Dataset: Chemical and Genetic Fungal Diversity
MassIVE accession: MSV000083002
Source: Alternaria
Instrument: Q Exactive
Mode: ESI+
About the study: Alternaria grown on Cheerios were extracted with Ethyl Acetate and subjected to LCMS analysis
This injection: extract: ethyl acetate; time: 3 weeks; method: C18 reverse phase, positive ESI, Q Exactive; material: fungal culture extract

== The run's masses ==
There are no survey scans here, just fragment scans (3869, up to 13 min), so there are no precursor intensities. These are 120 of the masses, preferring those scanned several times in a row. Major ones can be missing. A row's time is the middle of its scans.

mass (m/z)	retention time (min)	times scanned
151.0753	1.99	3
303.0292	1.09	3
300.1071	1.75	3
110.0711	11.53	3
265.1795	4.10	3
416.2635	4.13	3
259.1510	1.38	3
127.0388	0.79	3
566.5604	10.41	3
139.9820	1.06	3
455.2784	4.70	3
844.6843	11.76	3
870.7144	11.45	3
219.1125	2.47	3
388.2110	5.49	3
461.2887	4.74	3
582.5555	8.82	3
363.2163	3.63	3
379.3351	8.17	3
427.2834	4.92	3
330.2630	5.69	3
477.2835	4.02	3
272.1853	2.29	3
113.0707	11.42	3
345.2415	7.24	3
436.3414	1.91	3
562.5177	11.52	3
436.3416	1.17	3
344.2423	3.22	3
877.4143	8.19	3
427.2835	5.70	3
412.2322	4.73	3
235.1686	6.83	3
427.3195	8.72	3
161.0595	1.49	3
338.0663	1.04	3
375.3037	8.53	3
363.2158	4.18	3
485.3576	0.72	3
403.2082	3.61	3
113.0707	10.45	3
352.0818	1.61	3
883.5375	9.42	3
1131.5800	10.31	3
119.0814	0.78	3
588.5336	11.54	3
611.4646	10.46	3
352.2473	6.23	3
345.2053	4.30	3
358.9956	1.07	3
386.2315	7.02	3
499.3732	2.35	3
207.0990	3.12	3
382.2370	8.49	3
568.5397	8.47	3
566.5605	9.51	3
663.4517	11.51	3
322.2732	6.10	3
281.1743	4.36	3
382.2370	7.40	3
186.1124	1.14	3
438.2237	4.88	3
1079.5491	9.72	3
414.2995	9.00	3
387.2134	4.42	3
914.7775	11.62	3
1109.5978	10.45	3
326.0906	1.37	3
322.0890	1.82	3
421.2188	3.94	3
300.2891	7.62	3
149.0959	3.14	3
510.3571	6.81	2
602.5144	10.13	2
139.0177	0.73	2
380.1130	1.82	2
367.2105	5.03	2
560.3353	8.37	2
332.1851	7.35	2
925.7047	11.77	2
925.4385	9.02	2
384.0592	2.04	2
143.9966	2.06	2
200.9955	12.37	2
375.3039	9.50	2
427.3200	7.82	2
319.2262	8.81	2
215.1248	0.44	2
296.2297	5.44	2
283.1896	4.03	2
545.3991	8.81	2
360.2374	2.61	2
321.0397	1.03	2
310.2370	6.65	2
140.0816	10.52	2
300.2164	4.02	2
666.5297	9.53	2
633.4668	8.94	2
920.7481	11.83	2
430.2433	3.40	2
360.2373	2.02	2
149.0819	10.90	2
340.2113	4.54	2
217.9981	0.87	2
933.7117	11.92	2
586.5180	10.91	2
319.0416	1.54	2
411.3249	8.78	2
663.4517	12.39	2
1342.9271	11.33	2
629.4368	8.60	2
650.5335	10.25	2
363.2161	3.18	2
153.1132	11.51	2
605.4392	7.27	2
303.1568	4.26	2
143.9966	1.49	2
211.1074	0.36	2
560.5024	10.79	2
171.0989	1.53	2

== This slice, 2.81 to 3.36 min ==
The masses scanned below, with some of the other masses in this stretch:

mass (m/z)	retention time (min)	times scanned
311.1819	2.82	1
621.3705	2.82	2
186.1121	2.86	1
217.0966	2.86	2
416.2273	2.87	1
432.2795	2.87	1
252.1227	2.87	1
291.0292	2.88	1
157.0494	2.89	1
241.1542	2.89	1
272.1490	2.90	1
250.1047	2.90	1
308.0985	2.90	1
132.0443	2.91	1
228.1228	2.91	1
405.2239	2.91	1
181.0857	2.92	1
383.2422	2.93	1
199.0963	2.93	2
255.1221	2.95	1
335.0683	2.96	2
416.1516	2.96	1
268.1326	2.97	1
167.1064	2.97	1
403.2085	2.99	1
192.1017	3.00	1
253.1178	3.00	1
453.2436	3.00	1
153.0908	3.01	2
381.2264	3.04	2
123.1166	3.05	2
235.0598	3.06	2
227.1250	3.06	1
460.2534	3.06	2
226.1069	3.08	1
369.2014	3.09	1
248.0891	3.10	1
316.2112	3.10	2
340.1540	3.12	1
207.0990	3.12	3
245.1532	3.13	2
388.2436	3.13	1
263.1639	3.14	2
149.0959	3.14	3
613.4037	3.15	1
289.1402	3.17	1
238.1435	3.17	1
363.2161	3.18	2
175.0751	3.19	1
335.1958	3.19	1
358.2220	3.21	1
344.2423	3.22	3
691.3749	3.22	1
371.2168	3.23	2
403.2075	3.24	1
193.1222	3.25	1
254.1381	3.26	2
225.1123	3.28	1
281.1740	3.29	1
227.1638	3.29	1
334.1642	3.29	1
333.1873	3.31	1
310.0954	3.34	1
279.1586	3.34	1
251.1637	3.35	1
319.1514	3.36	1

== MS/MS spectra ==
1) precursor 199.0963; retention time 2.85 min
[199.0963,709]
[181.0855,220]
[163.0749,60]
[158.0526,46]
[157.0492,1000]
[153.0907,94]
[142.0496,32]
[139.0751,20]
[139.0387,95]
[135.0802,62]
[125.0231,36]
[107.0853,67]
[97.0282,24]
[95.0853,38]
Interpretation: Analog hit: Frequentin | CCCC=CC=CC1CC(O)C(O)C(=O)C1C=O | [M+H]+ | delta -54.0470 | -C4H6. Likely C10H14O4, observed as [M+H]+. The scaffold is a hypothesis.
Peaks: 199.0963: precursor; 181.0855: C10H13O3+ loss of H2O; 163.0749: C10H11O2+ loss of 2 H2O; 157.0492: C7H9O4+ loss of C3H6; 153.0907: C9H13O2+ loss of CH2O2; 139.0751: C8H11O2+ loss of C2H4O2; 139.0387: C7H7O3+ loss of C3H8O; 135.0802: C9H11O+ loss of CH2O2 + H2O; 107.0853: C8H11+ loss of C2H4O4; 97.0282: C5H5O2+

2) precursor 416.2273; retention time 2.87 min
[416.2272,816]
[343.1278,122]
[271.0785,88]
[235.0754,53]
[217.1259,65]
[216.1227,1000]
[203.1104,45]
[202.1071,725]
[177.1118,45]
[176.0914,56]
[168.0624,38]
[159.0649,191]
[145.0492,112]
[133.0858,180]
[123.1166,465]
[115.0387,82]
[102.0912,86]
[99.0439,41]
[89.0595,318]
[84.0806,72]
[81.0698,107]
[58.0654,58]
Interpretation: C20H34NO8+; most likely C20H33NO8 as [M+H]+. No structure assigned.
Peaks: 416.2272: precursor; 216.1227: C10H18NO4+; 202.1071: C9H16NO4+; 177.1118: C8H17O4+; 176.0914: C7H14NO4+; 159.0649: C7H11O4+; 145.0492: C6H9O4+; 133.0858: C6H13O3+; 123.1166: C9H15+; 115.0387: C5H7O3+; 102.0912: C5H12NO+; 99.0439: C5H7O2+; 89.0595: C4H9O2+; 84.0806: C5H10N+; 81.0698: C6H9+; 58.0654: C3H8N+

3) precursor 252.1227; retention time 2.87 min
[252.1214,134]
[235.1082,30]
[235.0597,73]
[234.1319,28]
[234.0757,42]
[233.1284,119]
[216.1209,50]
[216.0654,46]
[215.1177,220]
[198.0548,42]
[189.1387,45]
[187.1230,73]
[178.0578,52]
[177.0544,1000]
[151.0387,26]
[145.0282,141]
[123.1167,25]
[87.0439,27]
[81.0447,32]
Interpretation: The ion is C13H18NO4+.
Peaks: 252.1214: precursor; 177.0544: C10H9O3+ loss of C3H9NO

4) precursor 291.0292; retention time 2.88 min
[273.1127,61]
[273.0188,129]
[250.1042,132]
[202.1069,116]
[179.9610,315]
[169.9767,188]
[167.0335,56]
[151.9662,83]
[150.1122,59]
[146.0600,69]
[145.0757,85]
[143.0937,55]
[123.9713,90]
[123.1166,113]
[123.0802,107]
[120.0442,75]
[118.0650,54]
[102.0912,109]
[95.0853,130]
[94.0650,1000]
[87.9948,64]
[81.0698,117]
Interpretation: C11H13Cl2N2O3+; most likely C11H12Cl2N2O3 as [M+H]+. No structure assigned.
Peaks: 273.0188: C11H11Cl2N2O2+ loss of H2O; 179.9610: C5H4Cl2NO2+; 169.9767: C4H6Cl2NO2+; 151.9662: C4H4Cl2NO+; 146.0600: C9H8NO+; 145.0757: C9H9N2+; 123.9713: C3H4Cl2N+; 123.0802: C8H11O+; 120.0442: C7H6NO+; 118.0650: C8H8N+; 102.0912: C5H12NO+; 95.0853: C7H11+; 94.0650: C6H8N+; 87.9948: C3H3ClN+; 81.0698: C6H9+
Ranked candidates for C11H12Cl2N2O3 [M+H]+: Nc1ccc(C(=O)C(CO)NC(=O)C(Cl)Cl)cc1, p=0.13; O=C(NC(CO)C(=O)Nc1ccccc1)C(Cl)Cl (in silico), p=0.11; something else, p=0.76

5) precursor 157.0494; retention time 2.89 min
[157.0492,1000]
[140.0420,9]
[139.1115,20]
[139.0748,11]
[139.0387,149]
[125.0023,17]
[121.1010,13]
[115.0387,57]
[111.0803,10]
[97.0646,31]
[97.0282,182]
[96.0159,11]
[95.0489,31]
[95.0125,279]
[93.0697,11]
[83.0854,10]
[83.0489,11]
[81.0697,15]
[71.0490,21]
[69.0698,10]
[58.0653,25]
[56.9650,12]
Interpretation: The ion is C7H9O4+.
Peaks: 157.0492: precursor; 139.0387: C7H7O3+ loss of H2O; 115.0387: C5H7O3+ loss of C2H2O; 97.0282: C5H5O2+ loss of C2H4O2; 95.0489: C6H7O+ loss of CH2O3; 95.0125: C5H3O2+ loss of C2H6O2; 83.0489: C5H7O+ loss of C2H2O3; 71.0490: C4H7O+ loss of C3H2O3

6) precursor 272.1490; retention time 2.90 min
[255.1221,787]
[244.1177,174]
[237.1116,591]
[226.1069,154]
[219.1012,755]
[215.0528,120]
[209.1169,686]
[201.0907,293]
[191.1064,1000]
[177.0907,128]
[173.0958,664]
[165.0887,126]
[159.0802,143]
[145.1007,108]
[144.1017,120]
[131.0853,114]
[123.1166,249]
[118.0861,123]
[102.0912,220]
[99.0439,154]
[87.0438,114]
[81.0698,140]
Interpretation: The ion is C13H22NO5+.
Peaks: 255.1221: C13H19O5+ loss of NH3; 244.1177: C11H18NO5+ loss of C2H4; 237.1116: C13H17O4+ loss of H2O + NH3; 226.1069: C11H16NO4+ loss of C2H6O; 219.1012: C13H15O3+ loss of 2 H2O + NH3; 209.1169: C12H17O3+ loss of CH5NO2; 201.0907: C13H13O2+; 191.1064: C12H15O2+; 177.0907: C11H13O2+; 173.0958: C12H13O+; 159.0802: C11H11O+; 145.1007: C11H13+; 131.0853: C10H11+; 123.1166: C9H15+; 99.0439: C5H7O2+; 87.0438: C4H7O2+; 81.0698: C6H9+

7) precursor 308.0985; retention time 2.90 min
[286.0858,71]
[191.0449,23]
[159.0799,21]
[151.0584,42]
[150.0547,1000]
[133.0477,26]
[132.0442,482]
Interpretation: Tentative composition C12H14N5O5+.
Peaks: 150.0547: C8H8NO2+; 132.0442: C8H6NO+

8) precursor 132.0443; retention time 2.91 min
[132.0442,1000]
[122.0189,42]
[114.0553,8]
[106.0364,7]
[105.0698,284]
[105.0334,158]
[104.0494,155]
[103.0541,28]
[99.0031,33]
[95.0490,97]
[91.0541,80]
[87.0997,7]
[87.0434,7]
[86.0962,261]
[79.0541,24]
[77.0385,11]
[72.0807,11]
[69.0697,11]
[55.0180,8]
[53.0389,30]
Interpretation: The ion is C8H6NO+. Another ion of the same compound would help confirm this.

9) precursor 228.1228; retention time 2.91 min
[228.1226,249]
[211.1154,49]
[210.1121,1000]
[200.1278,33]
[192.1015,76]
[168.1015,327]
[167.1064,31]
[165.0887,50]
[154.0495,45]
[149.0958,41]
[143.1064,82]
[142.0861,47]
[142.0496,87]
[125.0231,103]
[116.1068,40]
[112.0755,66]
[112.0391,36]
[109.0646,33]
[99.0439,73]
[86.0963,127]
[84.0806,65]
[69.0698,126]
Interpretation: C11H18NO4+; most likely C11H17NO4 as [M+H]+. No structure assigned.
Peaks: 228.1226: precursor; 210.1121: C11H16NO3+ loss of H2O; 192.1015: C11H14NO2+ loss of 2 H2O; 168.1015: C9H14NO2+ loss of C2H4O2; 154.0495: C7H8NO3+ loss of C4H10O; 149.0958: C10H13O+ loss of CH5NO3; 143.1064: C8H15O2+ loss of C3H3NO2; 142.0861: C7H12NO2+ loss of C4H6O2; 142.0496: C6H8NO3+ loss of C5H10O; 125.0231: C6H5O3+; 112.0755: C6H10NO+; 99.0439: C5H7O2+; 86.0963: C5H12N+; 84.0806: C5H10N+; 69.0698: C5H9+

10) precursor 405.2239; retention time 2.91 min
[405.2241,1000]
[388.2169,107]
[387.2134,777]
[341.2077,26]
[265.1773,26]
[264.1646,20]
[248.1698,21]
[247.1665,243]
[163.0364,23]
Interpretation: C21H34NaO6+; most likely C21H34O6 as [M+Na]+. No structure assigned. Likely class: Prenol lipids.
Peaks: 405.2241: precursor; 387.2134: C21H32NaO5+ loss of H2O; 247.1665: C14H24NaO2+

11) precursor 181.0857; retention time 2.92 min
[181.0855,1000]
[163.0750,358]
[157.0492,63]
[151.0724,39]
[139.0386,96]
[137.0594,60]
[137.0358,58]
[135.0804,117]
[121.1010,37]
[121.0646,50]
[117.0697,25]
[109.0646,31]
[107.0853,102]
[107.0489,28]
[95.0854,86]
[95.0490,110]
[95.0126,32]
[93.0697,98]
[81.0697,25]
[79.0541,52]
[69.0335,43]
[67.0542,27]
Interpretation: Appears at about the same time as scan 1, and together they fit one molecule, C10H14O4, as [M+H]+ there and [M+H-H2O]+ here. The ion is then C10H13O3+.
Peaks: 181.0855: precursor; 163.0750: C10H11O2+ loss of H2O; 139.0386: C7H7O3+ loss of C3H6; 137.0594: C8H9O2+ loss of C2H4O; 135.0804: C9H11O+ loss of CH2O2; 121.0646: C8H9O+ loss of C2H4O2; 117.0697: C9H9+ loss of CH2O2 + H2O; 109.0646: C7H9O+ loss of C3H4O2; 107.0853: C8H11+ loss of C2H2O3; 107.0489: C7H7O+ loss of C3H6O2; 95.0854: C7H11+ loss of C3H2O3; 95.0490: C6H7O+ loss of C4H6O2; 95.0126: C5H3O2+ loss of C5H10O; 93.0697: C7H9+ loss of C3H4O3; 81.0697: C6H9+; 79.0541: C6H7+; 69.0335: C4H5O+; 67.0542: C5H7+

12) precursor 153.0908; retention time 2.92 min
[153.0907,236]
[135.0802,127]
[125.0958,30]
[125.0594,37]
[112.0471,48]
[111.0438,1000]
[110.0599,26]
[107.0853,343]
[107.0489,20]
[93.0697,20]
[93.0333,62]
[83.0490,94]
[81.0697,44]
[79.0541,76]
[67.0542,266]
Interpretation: The ion is C9H13O2+.
Peaks: 153.0907: precursor; 135.0802: C9H11O+ loss of H2O; 111.0438: C6H7O2+ loss of C3H6; 107.0853: C8H11+ loss of CH2O2; 93.0333: C6H5O+ loss of C3H8O; 83.0490: C5H7O+ loss of C4H6O; 81.0697: C6H9+ loss of C3H4O2; 79.0541: C6H7+ loss of C3H6O2; 67.0542: C5H7+ loss of C4H6O2

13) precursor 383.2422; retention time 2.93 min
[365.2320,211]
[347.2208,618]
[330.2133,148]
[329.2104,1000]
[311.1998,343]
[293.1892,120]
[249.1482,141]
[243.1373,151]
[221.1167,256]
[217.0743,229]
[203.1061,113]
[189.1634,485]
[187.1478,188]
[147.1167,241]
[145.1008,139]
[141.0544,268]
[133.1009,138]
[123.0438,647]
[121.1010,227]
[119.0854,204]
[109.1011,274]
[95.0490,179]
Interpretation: Appears at about the same time as scan 10, and the two masses fit one molecule, C21H34O6, as [M+Na]+ there and [M+H]+ here. The ion is then C21H35O6+.
Peaks: 365.2320: C21H33O5+ loss of H2O; 347.2208: C21H31O4+ loss of 2 H2O; 329.2104: C21H29O3+ loss of 3 H2O; 311.1998: C21H27O2+; 293.1892: C21H25O+; 249.1482: C15H21O3+; 221.1167: C13H17O3+; 203.1061: C13H15O2+; 189.1634: C14H21+; 187.1478: C14H19+; 147.1167: C11H15+; 145.1008: C11H13+; 141.0544: C7H9O3+; 133.1009: C10H13+; 123.0438: C7H7O2+; 119.0854: C9H11+; 109.1011: C8H13+; 95.0490: C6H7O+

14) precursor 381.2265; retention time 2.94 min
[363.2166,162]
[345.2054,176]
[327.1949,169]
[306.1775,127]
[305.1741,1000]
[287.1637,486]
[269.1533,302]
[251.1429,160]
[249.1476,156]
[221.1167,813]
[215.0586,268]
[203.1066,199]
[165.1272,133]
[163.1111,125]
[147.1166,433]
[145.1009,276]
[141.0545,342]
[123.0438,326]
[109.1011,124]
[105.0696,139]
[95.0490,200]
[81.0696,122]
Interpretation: The ion is C21H33O6+. Likely class: Prenol lipids.
Peaks: 363.2166: C21H31O5+ loss of H2O; 345.2054: C21H29O4+ loss of 2 H2O; 327.1949: C21H27O3+ loss of 3 H2O; 305.1741: C18H25O4+ loss of C3H8O2; 287.1637: C18H23O3+; 269.1533: C18H21O2+; 251.1429: C18H19O+; 249.1476: C15H21O3+; 221.1167: C13H17O3+; 203.1066: C13H15O2+; 165.1272: C11H17O+; 163.1111: C11H15O+; 147.1166: C11H15+; 145.1009: C11H13+; 141.0545: C7H9O3+; 123.0438: C7H7O2+; 109.1011: C8H13+; 105.0696: C8H9+; 95.0490: C6H7O+; 81.0696: C6H9+

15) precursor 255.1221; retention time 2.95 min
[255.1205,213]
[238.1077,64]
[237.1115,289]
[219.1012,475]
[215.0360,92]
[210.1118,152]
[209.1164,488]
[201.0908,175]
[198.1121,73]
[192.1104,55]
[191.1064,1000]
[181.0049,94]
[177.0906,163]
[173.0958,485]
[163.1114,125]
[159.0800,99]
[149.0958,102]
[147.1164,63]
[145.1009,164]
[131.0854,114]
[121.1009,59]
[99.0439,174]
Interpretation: The ion is C13H19O5+.
Peaks: 255.1205: precursor; 237.1115: C13H17O4+ loss of H2O; 219.1012: C13H15O3+ loss of 2 H2O; 209.1164: C12H17O3+ loss of CH2O2; 201.0908: C13H13O2+ loss of 3 H2O; 191.1064: C12H15O2+ loss of CH2O2 + H2O; 177.0906: C11H13O2+ loss of C2H6O3; 173.0958: C12H13O+; 163.1114: C11H15O+ loss of C2H4O4; 159.0800: C11H11O+; 149.0958: C10H13O+; 147.1164: C11H15+; 145.1009: C11H13+; 131.0854: C10H11+; 99.0439: C5H7O2+

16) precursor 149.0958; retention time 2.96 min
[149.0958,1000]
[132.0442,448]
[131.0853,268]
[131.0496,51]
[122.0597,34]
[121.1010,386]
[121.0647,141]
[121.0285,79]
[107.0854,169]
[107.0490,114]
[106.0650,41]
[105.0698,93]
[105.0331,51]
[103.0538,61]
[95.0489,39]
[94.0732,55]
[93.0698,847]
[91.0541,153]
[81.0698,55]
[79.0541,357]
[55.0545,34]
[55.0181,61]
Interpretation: The ion is C10H13O+.
Peaks: 149.0958: precursor; 131.0853: C10H11+ loss of H2O; 121.0647: C8H9O+ loss of C2H4; 107.0854: C8H11+ loss of C2H2O; 107.0490: C7H7O+ loss of C3H6; 105.0698: C8H9+ loss of C2H4O; 105.0331: C7H5O+ loss of C3H8; 103.0538: C8H7+ loss of C2H6O; 95.0489: C6H7O+ loss of C4H6; 93.0698: C7H9+ loss of C3H4O; 91.0541: C7H7+ loss of C3H6O; 81.0698: C6H9+ loss of C4H4O; 79.0541: C6H7+ loss of C4H6O; 55.0545: C4H7+ loss of C6H6O; 55.0181: C3H3O+ loss of C7H10

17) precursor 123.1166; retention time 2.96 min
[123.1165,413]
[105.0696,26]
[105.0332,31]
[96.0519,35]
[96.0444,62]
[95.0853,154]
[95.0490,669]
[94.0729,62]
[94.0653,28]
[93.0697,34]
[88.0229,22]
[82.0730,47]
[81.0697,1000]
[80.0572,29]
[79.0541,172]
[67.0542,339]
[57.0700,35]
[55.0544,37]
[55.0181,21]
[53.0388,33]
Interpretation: The ion is C9H15+.
Peaks: 123.1165: precursor; 95.0853: C7H11+ loss of C2H4; 81.0697: C6H9+ loss of C3H6; 79.0541: C6H7+ loss of C3H8; 67.0542: C5H7+ loss of C4H8

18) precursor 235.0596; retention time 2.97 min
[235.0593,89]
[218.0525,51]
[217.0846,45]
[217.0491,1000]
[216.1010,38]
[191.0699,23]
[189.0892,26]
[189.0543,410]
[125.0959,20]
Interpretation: C12H11O5+; most likely C12H10O5 as [M+H]+. No structure assigned.
Peaks: 235.0593: precursor; 217.0491: C12H9O4+ loss of H2O; 189.0543: C11H9O3+ loss of CH2O2
Ranked candidates for C12H10O5 [M+H]+: Cc1cc(=O)c2c(CC(=O)O)cc(O)cc2o1, p=0.12; Anhydrobrazilic Acid, COc1ccc2c(=O)c(CC(=O)O)coc2c1, p=0.08; 6-acetyl-5,7-dihydroxy-2-methylchromen-4-one, CC(=O)c1c(O)cc2oc(C)cc(=O)c2c1O, p=0.04; something else, p=0.76

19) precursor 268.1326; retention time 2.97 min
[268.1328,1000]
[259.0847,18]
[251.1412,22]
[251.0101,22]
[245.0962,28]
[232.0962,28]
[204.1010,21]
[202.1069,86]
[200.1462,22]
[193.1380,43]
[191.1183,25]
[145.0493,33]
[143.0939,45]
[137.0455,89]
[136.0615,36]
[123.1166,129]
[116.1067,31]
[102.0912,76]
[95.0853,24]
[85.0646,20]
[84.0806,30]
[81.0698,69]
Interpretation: Tentative composition C17H18NO2+.

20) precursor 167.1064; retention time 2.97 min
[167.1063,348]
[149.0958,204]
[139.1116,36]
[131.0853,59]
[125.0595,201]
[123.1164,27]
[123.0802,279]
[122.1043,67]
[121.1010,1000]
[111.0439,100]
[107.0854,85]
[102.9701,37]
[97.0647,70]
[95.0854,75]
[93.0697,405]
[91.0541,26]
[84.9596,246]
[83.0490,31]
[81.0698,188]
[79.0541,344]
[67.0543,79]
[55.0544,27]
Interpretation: The ion is C10H15O2+.
Peaks: 167.1063: precursor; 149.0958: C10H13O+ loss of H2O; 131.0853: C10H11+ loss of 2 H2O; 125.0595: C7H9O2+ loss of C3H6; 123.0802: C8H11O+ loss of C2H4O; 111.0439: C6H7O2+ loss of C4H8; 107.0854: C8H11+ loss of C2H4O2; 97.0647: C6H9O+ loss of C4H6O; 95.0854: C7H11+ loss of C3H4O2; 93.0697: C7H9+ loss of C3H6O2; 81.0698: C6H9+ loss of C4H6O2; 79.0541: C6H7+ loss of C4H8O2; 67.0543: C5H7+

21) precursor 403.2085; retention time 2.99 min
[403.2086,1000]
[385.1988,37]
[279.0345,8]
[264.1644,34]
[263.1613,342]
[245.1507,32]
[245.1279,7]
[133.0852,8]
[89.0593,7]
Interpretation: C21H32NaO6+; most likely C21H32O6 as [M+Na]+. No structure assigned.
Peaks: 403.2086: precursor; 385.1988: C21H30NaO5+ loss of H2O; 263.1613: C14H24NaO3+; 245.1507: C14H22NaO2+

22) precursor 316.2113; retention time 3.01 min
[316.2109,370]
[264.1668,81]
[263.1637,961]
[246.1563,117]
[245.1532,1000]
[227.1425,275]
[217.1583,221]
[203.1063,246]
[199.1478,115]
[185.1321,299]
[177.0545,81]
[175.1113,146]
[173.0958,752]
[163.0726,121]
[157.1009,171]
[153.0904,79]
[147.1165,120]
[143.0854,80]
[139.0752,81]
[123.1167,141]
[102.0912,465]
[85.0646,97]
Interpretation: The ion is C16H30NO5+.
Peaks: 316.2109: precursor; 263.1637: C16H23O3+ loss of 2 H2O + NH3; 245.1532: C16H21O2+; 227.1425: C16H19O+; 217.1583: C15H21O+; 203.1063: C13H15O2+; 199.1478: C15H19+; 185.1321: C14H17+; 173.0958: C12H13O+; 157.1009: C12H13+; 153.0904: C9H13O2+; 147.1165: C11H15+; 143.0854: C11H11+; 139.0752: C8H11O2+; 123.1167: C9H15+; 85.0646: C5H9O+

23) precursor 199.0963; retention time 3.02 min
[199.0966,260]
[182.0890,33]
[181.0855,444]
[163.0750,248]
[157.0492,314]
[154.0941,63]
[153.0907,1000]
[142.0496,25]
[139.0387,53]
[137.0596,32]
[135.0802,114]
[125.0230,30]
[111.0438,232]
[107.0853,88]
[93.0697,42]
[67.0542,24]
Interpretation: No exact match. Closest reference: Sebacic acid, O=C(O)CCCCCCCCC(=O)O ([M+H-H2O]+ 185.1172), shifted by +13.9793 (+O -H2). That gives C10H15O4+. The scaffold is a hypothesis.
Peaks: 199.0966: precursor; 181.0855: C10H13O3+ loss of H2O; 163.0750: C10H11O2+ loss of 2 H2O; 153.0907: C9H13O2+ loss of CH2O2; 135.0802: C9H11O+ loss of CH2O2 + H2O; 111.0438: C6H7O2+ loss of C4H8O2; 107.0853: C8H11+ loss of C2H4O4; 93.0697: C7H9+; 67.0542: C5H7+

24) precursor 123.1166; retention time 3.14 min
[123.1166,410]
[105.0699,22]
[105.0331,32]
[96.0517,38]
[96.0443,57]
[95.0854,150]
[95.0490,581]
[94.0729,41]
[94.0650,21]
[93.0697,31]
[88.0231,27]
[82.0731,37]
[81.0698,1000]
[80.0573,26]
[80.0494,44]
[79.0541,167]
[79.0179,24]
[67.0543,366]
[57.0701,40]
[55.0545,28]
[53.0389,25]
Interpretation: The ion is C9H15+.
Peaks: 123.1166: precursor; 95.0854: C7H11+ loss of C2H4; 81.0698: C6H9+ loss of C3H6; 79.0541: C6H7+ loss of C3H8; 67.0543: C5H7+ loss of C4H8; 57.0701: C4H9+ loss of C5H6

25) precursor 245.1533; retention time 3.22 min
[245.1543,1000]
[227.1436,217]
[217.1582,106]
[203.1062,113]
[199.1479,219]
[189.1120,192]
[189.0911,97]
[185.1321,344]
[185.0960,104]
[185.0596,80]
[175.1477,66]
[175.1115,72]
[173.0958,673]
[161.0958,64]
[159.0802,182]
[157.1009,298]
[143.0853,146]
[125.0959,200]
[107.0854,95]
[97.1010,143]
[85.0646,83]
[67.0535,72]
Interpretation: The ion is C16H21O2+.
Peaks: 245.1543: precursor; 227.1436: C16H19O+ loss of H2O; 217.1582: C15H21O+ loss of CO; 203.1062: C13H15O2+ loss of C3H6; 199.1479: C15H19+ loss of CH2O2; 189.0911: C12H13O2+ loss of C4H8; 185.1321: C14H17+ loss of C2H4O2; 185.0960: C13H13O+ loss of C3H8O; 175.1477: C13H19+ loss of C3H2O2; 175.1115: C12H15O+ loss of C4H6O; 173.0958: C12H13O+ loss of C4H8O; 161.0958: C11H13O+ loss of C5H8O; 159.0802: C11H11O+ loss of C5H10O; 157.1009: C12H13+ loss of C4H8O2; 143.0853: C11H11+; 125.0959: C8H13O+; 107.0854: C8H11+; 97.1010: C7H13+; 85.0646: C5H9O+; 67.0535: C5H7+

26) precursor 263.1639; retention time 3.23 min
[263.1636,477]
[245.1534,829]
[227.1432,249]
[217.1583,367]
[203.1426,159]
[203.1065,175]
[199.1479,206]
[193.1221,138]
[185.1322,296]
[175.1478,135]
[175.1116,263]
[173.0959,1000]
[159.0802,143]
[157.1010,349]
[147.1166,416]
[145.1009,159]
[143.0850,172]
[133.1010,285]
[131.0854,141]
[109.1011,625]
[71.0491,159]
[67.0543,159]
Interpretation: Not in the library, but it fragments like parthenolide (C=C1C(=O)OC2C1CCC(C)=CCCC1(C)OC21) offset by +14.0157 = +CH2. Ion C16H23O3+, neutral C16H22O3. The formula is firmer than the structure.
Peaks: 263.1636: precursor; 245.1534: C16H21O2+ loss of H2O; 227.1432: C16H19O+ loss of 2 H2O; 217.1583: C15H21O+ loss of CH2O2; 203.1426: C14H19O+ loss of C2H4O2; 203.1065: C13H15O2+ loss of C3H8O; 199.1479: C15H19+ loss of CH2O2 + H2O; 185.1322: C14H17+ loss of C2H6O3; 175.1478: C13H19+ loss of C3H4O3; 175.1116: C12H15O+ loss of C4H8O2; 173.0959: C12H13O+ loss of C4H10O2; 157.1010: C12H13+; 147.1166: C11H15+; 145.1009: C11H13+; 143.0850: C11H11+; 133.1010: C10H13+; 131.0854: C10H11+; 109.1011: C8H13+; 67.0543: C5H7+

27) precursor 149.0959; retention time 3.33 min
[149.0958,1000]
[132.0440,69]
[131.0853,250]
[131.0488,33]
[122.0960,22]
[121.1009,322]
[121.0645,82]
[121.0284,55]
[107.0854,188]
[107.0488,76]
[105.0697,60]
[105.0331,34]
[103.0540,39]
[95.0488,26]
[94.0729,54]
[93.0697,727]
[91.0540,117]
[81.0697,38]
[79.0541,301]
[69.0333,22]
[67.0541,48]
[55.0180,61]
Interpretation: The ion is C10H13O+.
Peaks: 149.0958: precursor; 131.0853: C10H11+ loss of H2O; 121.0645: C8H9O+ loss of C2H4; 107.0854: C8H11+ loss of C2H2O; 107.0488: C7H7O+ loss of C3H6; 105.0697: C8H9+ loss of C2H4O; 105.0331: C7H5O+ loss of C3H8; 103.0540: C8H7+ loss of C2H6O; 93.0697: C7H9+ loss of C3H4O; 91.0540: C7H7+ loss of C3H6O; 81.0697: C6H9+ loss of C4H4O; 79.0541: C6H7+ loss of C4H6O; 67.0541: C5H7+ loss of C5H6O; 55.0180: C3H3O+ loss of C7H10

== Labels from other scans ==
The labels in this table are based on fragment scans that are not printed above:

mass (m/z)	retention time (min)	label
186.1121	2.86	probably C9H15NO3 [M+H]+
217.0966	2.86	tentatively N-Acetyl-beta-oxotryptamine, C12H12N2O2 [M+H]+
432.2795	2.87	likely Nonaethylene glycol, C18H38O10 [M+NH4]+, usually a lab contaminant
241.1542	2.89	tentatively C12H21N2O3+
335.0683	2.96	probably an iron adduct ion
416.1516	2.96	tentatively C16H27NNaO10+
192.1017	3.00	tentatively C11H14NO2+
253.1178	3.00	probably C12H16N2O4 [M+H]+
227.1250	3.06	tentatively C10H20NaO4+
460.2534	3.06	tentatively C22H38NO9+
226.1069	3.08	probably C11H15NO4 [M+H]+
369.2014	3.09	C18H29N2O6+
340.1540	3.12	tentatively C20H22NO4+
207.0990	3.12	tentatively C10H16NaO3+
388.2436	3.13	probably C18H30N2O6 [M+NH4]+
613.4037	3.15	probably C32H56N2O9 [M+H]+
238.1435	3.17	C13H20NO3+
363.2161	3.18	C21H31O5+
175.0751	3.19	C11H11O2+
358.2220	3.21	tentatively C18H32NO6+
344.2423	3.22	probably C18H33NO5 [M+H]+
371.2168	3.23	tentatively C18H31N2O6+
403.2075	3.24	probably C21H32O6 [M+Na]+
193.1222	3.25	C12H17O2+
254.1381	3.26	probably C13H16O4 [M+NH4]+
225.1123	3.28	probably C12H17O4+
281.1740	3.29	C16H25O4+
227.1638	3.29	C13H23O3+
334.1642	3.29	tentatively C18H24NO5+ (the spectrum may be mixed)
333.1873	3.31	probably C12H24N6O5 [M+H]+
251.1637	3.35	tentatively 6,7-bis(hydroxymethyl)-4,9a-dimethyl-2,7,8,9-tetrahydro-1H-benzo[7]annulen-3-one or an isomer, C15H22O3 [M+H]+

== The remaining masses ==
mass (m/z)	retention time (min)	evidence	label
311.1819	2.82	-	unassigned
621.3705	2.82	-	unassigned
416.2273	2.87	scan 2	probably C20H33NO8 [M+H]+
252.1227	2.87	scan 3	C13H18NO4+
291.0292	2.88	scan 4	probably C11H12Cl2N2O3 [M+H]+
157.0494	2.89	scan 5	C7H9O4+
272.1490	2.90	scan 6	C13H22NO5+
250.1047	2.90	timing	probably [M+Na]+ of the molecule that gives 228.1228 (C11H17NO4)
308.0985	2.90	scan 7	tentatively C12H14N5O5+
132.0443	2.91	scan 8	probably C8H6NO+
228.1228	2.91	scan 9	probably C11H17NO4 [M+H]+
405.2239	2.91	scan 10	probably C21H34O6 [M+Na]+
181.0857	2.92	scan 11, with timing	probably [M+H-H2O]+ of the molecule that gives 199.0963 (C10H14O4)
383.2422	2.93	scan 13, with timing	probably [M+H]+ of the molecule that gives 405.2239 (C21H34O6)
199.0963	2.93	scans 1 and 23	probably C10H14O4 [M+H]+
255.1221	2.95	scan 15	C13H19O5+
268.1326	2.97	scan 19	tentatively C17H18NO2+
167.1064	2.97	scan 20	C10H15O2+
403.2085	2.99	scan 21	probably C21H32O6 [M+Na]+
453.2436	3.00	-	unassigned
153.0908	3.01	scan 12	C9H13O2+
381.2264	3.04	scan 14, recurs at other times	C21H33O6+ (perhaps background, or a peak's tail)
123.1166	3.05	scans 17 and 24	C9H15+
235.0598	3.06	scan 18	probably C12H10O5 [M+H]+
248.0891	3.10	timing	probably [M+Na]+ of the molecule that gives 226.1069 (C11H15NO4)
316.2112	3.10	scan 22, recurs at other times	C16H30NO5+ (perhaps background, or a peak's tail)
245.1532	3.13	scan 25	C16H21O2+
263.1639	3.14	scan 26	C16H23O3+
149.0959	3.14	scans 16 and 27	C10H13O+
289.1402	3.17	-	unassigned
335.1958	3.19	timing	probably [M+H-2H2O]+ of the molecule that gives 388.2436 (C18H30N2O6)
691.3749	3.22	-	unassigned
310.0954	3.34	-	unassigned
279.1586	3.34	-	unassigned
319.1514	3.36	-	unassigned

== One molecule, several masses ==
- At 2.91 min, 2 masses probably come from one molecule, C11H17NO4: 228.1228 [M+H]+ and 250.1047 [M+Na]+.
- At 2.91 min, 2 masses probably come from one molecule, C21H34O6: 405.2239 [M+Na]+ and 383.2422 [M+H]+.
- At 2.93 min, 2 masses probably come from one molecule, C10H14O4: 199.0963 [M+H]+ and 181.0857 [M+H-H2O]+.
- At 3.08 min, 2 masses probably come from one molecule, C11H15NO4: 226.1069 [M+H]+ and 248.0891 [M+Na]+.
- At 3.13 min, 2 masses probably come from one molecule, C18H30N2O6: 388.2436 [M+NH4]+ and 335.1958 [M+H-2H2O]+.